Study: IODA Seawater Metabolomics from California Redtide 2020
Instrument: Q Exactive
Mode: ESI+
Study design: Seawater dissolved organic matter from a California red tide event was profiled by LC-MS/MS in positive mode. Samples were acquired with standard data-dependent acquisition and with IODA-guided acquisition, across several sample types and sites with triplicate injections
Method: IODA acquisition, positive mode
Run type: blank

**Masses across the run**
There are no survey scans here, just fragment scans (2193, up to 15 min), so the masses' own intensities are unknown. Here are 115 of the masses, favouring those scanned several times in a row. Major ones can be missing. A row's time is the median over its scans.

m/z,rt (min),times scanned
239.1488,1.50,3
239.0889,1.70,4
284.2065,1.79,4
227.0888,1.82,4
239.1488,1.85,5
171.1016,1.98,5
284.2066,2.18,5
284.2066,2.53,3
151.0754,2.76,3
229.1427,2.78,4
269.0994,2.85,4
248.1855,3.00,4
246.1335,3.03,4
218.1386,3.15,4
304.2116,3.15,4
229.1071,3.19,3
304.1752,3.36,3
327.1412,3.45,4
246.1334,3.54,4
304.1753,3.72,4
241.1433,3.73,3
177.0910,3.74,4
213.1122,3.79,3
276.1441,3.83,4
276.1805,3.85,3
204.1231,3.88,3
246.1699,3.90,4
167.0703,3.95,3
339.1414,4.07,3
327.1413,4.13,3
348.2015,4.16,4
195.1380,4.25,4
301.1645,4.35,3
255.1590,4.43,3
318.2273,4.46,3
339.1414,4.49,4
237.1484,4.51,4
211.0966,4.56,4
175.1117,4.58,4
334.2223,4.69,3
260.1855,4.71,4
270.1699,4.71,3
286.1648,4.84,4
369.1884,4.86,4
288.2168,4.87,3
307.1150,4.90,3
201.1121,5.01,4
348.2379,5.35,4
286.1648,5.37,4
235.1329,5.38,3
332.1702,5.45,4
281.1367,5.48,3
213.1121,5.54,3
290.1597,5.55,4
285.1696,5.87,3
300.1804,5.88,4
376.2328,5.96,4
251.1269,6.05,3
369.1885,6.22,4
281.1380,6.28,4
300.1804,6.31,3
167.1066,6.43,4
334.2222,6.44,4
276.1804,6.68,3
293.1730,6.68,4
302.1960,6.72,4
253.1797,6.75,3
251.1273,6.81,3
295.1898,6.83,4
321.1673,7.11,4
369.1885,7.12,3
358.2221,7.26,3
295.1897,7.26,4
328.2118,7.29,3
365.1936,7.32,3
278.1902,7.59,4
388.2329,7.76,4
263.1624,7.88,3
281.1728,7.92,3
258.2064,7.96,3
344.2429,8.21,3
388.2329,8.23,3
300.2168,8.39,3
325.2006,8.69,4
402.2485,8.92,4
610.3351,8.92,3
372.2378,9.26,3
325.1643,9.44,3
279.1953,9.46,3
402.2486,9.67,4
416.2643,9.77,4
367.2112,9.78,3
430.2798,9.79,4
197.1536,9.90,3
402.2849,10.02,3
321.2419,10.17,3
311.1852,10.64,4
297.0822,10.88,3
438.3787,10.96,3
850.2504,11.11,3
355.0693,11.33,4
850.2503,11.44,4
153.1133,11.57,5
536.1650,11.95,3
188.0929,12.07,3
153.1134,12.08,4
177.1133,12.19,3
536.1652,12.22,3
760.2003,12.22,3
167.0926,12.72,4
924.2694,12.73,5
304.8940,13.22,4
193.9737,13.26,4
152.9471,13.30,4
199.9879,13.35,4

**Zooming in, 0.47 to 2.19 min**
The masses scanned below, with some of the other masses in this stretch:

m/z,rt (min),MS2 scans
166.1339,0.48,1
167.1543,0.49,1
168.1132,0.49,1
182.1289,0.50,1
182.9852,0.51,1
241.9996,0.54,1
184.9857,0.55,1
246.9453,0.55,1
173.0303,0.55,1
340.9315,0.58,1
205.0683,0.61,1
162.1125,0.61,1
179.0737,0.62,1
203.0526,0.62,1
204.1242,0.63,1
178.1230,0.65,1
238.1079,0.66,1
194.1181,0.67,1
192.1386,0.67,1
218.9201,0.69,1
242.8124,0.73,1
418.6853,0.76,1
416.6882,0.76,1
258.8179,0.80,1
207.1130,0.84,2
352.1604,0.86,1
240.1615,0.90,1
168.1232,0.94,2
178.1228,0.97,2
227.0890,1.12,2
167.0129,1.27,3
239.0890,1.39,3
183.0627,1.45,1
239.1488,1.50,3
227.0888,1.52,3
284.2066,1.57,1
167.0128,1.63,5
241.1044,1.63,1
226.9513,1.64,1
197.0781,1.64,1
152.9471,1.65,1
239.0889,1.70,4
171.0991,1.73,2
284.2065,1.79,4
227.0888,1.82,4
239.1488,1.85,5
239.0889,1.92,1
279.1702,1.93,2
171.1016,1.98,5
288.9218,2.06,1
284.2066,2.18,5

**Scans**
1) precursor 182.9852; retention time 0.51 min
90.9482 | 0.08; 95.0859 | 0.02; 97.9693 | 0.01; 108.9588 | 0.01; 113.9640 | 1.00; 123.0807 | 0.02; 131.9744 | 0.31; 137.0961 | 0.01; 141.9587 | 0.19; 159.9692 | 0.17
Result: Reads as inorganic or metal-containing ion.

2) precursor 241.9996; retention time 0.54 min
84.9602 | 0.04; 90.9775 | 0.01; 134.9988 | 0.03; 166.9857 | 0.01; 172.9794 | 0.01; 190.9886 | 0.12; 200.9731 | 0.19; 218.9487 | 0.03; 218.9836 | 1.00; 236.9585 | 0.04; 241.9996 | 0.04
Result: Reads as inorganic or metal-containing ion.

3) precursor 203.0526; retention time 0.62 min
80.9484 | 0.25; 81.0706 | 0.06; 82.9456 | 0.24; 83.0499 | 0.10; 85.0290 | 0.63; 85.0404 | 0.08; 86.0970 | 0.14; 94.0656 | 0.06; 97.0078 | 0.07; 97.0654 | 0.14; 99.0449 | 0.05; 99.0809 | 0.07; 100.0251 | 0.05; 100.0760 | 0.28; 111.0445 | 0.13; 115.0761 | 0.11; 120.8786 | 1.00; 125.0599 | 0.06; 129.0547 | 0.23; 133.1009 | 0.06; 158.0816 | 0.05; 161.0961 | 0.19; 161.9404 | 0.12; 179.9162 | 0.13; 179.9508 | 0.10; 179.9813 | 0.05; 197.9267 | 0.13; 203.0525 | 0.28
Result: Formula: undetermined. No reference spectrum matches.

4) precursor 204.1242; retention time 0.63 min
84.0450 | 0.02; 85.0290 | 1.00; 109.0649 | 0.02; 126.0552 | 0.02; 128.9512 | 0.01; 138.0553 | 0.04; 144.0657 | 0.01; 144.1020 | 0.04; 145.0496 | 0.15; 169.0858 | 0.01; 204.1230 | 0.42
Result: C9H18NO4, seen as [M]+; assigned to Acetylcarnitine, CC(=O)OC(CC(=O)O)C[N+](C)(C)C.
Ranked candidates for C9H18NO4 [M]+:
  Acetylcarnitine, CC(=O)OC(CC(=O)O)C[N+](C)(C)C 0.97
  something else 0.03
Peak formulas, by exact mass:
  85.0290 = C4H5O2+ acylcarnitine marker
  144.1020 = C7H14NO2+ (loss of C2H4O2)
  145.0496 = C6H9O4+ from *CC(CC(=O)O)OC(C)=O
  204.1230 = C9H18NO4+ precursor

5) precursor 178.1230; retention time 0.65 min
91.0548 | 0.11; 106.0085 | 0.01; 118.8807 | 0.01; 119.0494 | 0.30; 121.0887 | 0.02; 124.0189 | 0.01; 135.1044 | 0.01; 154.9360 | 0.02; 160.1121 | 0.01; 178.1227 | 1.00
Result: Ion formula C11H16NO+; adduct and structure open.
Ranked candidates for C11H16NO [M]+:
  (2-formylphenyl)methyl-trimethylazanium, C[N+](C)(C)Cc1ccccc1C=O 0.38
  (4-formylphenyl)methyl-trimethylazanium, C[N+](C)(C)Cc1ccc(C=O)cc1 0.25
  trimethyl-(2-oxo-1-phenylethyl)azanium, C[N+](C)(C)C(C=O)c1ccccc1 0.05
  trimethyl(phenacyl)azanium, C[N+](C)(C)CC(=O)c1ccccc1 0.05
  something else 0.27
Peak formulas, by exact mass:
  91.0548 = C7H7+ (loss of C4H9NO)
  119.0494 = C8H7O+ (loss of C3H9N)
  178.1227 = C11H16NO+ precursor

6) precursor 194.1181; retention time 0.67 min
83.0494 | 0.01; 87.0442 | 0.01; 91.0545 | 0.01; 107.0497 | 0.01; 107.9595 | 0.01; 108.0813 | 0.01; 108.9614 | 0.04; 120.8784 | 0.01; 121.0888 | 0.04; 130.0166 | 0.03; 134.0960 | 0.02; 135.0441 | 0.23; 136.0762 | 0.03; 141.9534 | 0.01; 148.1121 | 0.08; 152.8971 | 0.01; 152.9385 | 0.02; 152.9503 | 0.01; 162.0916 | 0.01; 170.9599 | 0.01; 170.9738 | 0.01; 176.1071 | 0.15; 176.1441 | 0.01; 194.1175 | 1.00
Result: C11H16NO2+; most likely C11H15NO2 as [M+H]+. No structure assigned.
Peak formulas, by exact mass:
  91.0545 = C7H7+
  107.0497 = C7H7O+ (loss of C4H9NO)
  134.0960 = C9H12N+ (loss of C2H4O2)
  135.0441 = C8H7O2+ (loss of C3H9N)
  136.0762 = C8H10NO+ (loss of C3H6O)
  148.1121 = C10H14N+ (loss of CH2O2)
  162.0916 = C10H12NO+ (loss of CH4O)
  176.1071 = C11H14NO+ (loss of H2O)
  194.1175 = C11H16NO2+ precursor

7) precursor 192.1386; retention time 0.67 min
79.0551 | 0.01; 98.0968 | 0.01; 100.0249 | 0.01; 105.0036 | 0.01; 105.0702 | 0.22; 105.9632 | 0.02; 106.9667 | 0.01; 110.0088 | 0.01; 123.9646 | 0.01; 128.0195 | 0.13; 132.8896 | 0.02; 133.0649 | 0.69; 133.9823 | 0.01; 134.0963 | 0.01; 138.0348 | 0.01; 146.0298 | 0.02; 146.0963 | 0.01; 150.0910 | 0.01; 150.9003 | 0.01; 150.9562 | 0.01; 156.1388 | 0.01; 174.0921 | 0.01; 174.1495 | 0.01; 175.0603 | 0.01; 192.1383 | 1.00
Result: Ion formula C12H18NO+; adduct and structure open.
Peak formulas, by exact mass:
  105.0702 = C8H9+ (loss of C4H9NO)
  133.0649 = C9H9O+ (loss of C3H9N)
  192.1383 = C12H18NO+ precursor

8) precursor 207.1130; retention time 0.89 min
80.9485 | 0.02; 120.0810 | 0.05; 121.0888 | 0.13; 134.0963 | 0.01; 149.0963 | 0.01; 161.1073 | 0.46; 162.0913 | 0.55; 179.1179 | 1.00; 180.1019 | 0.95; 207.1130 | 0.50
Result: Ion formula C11H15N2O2+; adduct and structure open.
Peak formulas, by exact mass:
  120.0810 = C8H10N+ (loss of C3H5NO2)
  161.1073 = C10H13N2+ (loss of CH2O2)
  162.0913 = C10H12NO+ (loss of CH3NO)
  179.1179 = C10H15N2O+ (loss of CO)
  180.1019 = C10H14NO2+ (loss of HCN)
  207.1130 = C11H15N2O2+ precursor

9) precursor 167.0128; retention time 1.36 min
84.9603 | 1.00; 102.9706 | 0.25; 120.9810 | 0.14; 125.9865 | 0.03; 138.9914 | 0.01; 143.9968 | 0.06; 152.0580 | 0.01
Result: Reads as inorganic or metal-containing ion.

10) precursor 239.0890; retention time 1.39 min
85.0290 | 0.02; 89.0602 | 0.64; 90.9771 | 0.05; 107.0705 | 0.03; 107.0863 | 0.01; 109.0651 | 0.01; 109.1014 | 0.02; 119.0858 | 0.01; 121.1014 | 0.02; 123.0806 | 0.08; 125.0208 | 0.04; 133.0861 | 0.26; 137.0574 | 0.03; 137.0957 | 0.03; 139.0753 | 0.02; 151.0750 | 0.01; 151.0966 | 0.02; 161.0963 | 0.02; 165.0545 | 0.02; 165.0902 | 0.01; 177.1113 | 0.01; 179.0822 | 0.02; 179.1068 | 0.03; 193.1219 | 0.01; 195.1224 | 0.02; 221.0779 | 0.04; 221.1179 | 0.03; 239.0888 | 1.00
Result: C10H16NaO5+; most likely C10H16O5 as [M+Na]+. No structure assigned.
Peak formulas, by exact mass:
  89.0602 = C4H9O2+
  107.0705 = C4H11O3+
  125.0208 = C4H6NaO3+
  133.0861 = C6H13O3+
  137.0574 = C6H10NaO2+
  221.0779 = C10H14NaO4+ (loss of H2O)
  239.0888 = C10H16NaO5+ precursor

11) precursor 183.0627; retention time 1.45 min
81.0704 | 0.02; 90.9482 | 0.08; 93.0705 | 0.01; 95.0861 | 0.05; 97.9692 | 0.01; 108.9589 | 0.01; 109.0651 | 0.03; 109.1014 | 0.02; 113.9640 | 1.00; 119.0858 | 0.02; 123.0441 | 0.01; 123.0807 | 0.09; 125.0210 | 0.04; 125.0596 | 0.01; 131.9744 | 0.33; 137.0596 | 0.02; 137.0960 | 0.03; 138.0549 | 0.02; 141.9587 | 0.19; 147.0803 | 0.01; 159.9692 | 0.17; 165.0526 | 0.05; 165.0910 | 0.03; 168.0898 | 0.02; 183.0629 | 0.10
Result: Ion formula probably C7H12NaO4+. Some main peaks are unassigned, so the spectrum may be mixed.

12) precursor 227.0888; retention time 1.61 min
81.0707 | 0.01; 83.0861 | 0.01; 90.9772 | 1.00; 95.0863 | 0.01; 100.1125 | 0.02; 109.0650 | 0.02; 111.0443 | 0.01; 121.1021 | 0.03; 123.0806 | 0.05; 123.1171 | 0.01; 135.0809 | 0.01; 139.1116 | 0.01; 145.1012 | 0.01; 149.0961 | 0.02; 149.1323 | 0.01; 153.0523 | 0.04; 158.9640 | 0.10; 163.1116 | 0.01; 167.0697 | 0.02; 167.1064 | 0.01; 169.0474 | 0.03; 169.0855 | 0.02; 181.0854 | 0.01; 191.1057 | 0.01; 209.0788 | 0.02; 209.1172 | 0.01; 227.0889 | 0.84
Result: Ion formula probably C9H16NaO5+. Some main peaks are unassigned, so the spectrum may be mixed.

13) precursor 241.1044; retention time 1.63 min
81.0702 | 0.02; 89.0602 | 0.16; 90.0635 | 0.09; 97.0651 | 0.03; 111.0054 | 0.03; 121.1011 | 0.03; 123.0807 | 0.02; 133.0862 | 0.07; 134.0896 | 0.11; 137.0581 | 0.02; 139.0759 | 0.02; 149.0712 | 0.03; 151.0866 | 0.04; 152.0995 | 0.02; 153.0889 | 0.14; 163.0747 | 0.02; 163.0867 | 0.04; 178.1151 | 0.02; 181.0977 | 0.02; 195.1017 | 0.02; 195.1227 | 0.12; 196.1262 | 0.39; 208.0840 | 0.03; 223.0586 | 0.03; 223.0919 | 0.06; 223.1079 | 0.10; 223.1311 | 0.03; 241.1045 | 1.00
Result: Ion formula probably C10H18NaO5+. This spectrum alone may not be enough to confirm it.

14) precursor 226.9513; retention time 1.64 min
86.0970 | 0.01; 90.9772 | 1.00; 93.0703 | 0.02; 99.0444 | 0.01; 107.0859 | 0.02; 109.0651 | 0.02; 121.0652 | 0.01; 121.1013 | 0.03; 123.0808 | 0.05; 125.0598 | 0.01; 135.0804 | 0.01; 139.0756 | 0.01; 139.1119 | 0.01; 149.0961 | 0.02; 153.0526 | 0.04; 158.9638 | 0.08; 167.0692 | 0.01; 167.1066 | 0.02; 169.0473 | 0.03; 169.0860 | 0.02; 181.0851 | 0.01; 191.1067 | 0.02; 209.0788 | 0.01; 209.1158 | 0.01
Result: Reads as salt cluster ion.

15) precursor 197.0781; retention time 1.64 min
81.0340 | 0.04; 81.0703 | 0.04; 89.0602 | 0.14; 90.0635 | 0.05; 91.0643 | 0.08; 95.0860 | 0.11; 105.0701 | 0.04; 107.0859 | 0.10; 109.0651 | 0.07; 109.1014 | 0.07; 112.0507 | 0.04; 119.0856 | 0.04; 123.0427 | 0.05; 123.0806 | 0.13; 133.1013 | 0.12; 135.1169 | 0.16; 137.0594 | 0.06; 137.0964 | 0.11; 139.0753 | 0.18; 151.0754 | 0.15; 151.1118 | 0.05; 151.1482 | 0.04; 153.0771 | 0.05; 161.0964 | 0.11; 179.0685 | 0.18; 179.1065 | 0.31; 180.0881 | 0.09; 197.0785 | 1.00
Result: C8H14NaO4+; most likely C8H14O4 as [M+Na]+. No structure assigned.

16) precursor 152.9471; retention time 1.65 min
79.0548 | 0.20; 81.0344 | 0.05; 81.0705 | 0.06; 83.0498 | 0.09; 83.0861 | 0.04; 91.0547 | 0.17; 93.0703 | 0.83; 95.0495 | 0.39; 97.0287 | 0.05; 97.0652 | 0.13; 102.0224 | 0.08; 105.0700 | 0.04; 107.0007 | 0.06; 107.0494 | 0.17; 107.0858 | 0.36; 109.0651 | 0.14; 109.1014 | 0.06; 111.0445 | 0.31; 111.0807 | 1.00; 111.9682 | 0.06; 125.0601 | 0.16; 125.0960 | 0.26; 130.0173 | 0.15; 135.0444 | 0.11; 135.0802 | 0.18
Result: Formula: undetermined. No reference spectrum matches.

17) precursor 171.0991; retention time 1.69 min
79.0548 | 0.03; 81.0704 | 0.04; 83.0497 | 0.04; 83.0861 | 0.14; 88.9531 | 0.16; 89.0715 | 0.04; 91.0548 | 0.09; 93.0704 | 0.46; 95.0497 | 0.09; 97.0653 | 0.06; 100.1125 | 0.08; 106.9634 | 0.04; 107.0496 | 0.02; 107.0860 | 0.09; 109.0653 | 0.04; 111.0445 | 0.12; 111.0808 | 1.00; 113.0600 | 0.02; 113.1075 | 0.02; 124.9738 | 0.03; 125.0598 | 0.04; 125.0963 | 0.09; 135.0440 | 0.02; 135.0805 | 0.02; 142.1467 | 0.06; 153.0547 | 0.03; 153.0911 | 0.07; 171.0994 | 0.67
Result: Candidate ion formulas, none certain: C7H16NaO3+ 0.10. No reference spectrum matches.

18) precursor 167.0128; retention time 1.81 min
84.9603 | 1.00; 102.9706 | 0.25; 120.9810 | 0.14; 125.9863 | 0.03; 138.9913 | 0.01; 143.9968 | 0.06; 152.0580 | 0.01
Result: Reads as inorganic or metal-containing ion.

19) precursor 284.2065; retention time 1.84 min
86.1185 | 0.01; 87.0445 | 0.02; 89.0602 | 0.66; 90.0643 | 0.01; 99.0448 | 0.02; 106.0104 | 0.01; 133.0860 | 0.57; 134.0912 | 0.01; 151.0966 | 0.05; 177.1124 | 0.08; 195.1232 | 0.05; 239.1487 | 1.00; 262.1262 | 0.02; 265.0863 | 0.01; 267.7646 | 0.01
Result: Tentatively 3,6,9,12,15-Pentaoxaheptadecan-1-ol, CCOCCOCCOCCOCCOCCO (C12H26O6, [M+NH4]+). Class: Organooxygen compounds.
Ranked candidates for C12H26O6 [M+NH4]+:
  3,6,9,12,15-Pentaoxaheptadecan-1-ol, CCOCCOCCOCCOCCOCCO 0.55
  something else 0.45
Peak formulas, by exact mass:
  89.0602 = C4H9O2+
  133.0860 = C6H13O3+
  151.0966 = C6H15O4+
  195.1232 = C8H19O5+ (loss of C4H11NO)
  239.1487 = C10H23O6+ (loss of C2H7N)

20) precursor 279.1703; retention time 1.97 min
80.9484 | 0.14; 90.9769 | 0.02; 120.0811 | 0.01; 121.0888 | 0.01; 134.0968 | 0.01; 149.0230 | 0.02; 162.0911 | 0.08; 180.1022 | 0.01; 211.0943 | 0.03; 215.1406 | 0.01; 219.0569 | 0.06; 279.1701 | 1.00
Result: Ion formula probably C15H23N2O3+. This spectrum alone may not be enough to confirm it.

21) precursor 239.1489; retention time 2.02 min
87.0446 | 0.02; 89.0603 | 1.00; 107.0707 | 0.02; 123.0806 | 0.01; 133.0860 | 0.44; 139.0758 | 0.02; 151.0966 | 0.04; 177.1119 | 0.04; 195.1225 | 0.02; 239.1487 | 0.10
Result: Ion formula C10H23O6+; adduct and structure open. Class: Organooxygen compounds. Possibly formed in the source.
Peak formulas, by exact mass:
  89.0603 = C4H9O2+
  133.0860 = C6H13O3+
  239.1487 = C10H23O6+ precursor

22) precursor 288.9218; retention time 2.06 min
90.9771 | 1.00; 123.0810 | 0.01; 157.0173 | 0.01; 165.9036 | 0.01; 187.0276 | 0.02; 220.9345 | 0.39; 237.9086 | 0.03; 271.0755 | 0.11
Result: Reads as inorganic or metal-containing ion. A better scan would help confirm this.

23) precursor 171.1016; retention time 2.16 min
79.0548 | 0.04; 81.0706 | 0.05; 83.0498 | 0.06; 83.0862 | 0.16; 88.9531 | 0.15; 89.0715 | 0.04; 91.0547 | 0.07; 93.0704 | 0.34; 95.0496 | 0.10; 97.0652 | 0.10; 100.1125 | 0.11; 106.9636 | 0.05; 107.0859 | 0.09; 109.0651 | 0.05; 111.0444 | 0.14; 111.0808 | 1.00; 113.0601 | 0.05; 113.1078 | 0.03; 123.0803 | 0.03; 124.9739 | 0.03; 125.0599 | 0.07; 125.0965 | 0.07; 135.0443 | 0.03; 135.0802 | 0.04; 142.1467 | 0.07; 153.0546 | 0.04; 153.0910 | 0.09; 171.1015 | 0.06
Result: Ion formula C9H15O3+; adduct and structure open.
Peak formulas, by exact mass:
  81.0706 = C6H9+ (loss of C3H6O3)
  83.0498 = C5H7O+ (loss of C4H8O2)
  83.0862 = C6H11+ (loss of C3H4O3)
  91.0547 = C7H7+
  93.0704 = C7H9+ (loss of C2H6O3)
  95.0496 = C6H7O+ (loss of C3H8O2)
  97.0652 = C6H9O+ (loss of C3H6O2)
  107.0859 = C8H11+ (loss of CH2O2 + H2O)
  109.0651 = C7H9O+ (loss of C2H6O2)
  111.0444 = C6H7O2+ (loss of C3H8O)
  111.0808 = C7H11O+ (loss of C2H4O2)
  113.0601 = C6H9O2+ (loss of C3H6O)
  125.0599 = C7H9O2+ (loss of C2H6O)
  125.0965 = C8H13O+ (loss of CH2O2)
  153.0910 = C9H13O2+ (loss of H2O)
  171.1015 = C9H15O3+ precursor

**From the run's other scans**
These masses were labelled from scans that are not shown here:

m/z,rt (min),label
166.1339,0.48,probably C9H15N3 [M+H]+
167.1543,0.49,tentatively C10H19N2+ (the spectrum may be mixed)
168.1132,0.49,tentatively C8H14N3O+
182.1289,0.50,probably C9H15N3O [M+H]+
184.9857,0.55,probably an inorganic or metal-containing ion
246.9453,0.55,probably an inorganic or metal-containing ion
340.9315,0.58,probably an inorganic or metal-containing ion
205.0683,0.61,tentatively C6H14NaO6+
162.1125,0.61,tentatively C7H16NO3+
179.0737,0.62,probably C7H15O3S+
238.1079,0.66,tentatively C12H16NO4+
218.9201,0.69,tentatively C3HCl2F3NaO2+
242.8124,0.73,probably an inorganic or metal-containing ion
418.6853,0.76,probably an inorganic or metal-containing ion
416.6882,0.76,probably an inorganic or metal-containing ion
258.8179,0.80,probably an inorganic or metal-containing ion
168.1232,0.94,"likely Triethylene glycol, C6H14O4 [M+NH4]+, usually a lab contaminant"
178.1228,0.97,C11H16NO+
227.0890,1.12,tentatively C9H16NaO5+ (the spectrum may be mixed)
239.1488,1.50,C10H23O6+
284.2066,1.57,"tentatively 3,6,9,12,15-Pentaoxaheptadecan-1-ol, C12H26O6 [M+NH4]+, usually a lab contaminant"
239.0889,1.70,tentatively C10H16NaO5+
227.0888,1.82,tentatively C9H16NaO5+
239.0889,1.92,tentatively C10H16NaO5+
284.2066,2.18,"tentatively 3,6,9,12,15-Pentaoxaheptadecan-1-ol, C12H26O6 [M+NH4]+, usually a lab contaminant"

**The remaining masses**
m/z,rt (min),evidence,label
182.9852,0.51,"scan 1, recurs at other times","probably an inorganic or metal-containing ion (perhaps background, or a peak's tail)"
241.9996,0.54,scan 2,probably an inorganic or metal-containing ion
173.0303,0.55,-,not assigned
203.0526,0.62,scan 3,not assigned
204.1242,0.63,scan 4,"Acetylcarnitine, C9H18NO4 [M]+"
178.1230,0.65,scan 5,C11H16NO+
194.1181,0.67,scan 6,probably C11H15NO2 [M+H]+
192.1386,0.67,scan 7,C12H18NO+
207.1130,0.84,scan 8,C11H15N2O2+
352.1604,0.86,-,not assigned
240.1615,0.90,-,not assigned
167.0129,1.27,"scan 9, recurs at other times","probably an inorganic or metal-containing ion (perhaps background, or a peak's tail)"
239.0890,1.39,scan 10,probably C10H16O5 [M+Na]+
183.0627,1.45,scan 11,tentatively C7H12NaO4+ (the spectrum may be mixed)
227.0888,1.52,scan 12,tentatively C9H16NaO5+ (the spectrum may be mixed)
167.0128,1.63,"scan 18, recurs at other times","probably an inorganic or metal-containing ion (perhaps background, or a peak's tail)"
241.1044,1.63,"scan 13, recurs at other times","tentatively C10H18NaO5+ (perhaps background, or a peak's tail)"
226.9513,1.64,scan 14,probably a salt cluster ion
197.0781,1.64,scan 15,probably C8H14O4 [M+Na]+
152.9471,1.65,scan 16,not assigned
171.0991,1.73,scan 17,not assigned
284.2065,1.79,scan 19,"tentatively 3,6,9,12,15-Pentaoxaheptadecan-1-ol, C12H26O6 [M+NH4]+, usually a lab contaminant"
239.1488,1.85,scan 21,C10H23O6+
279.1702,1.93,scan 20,tentatively C15H23N2O3+
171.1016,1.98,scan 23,C9H15O3+
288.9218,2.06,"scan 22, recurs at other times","probably an inorganic or metal-containing ion (perhaps background, or a peak's tail)"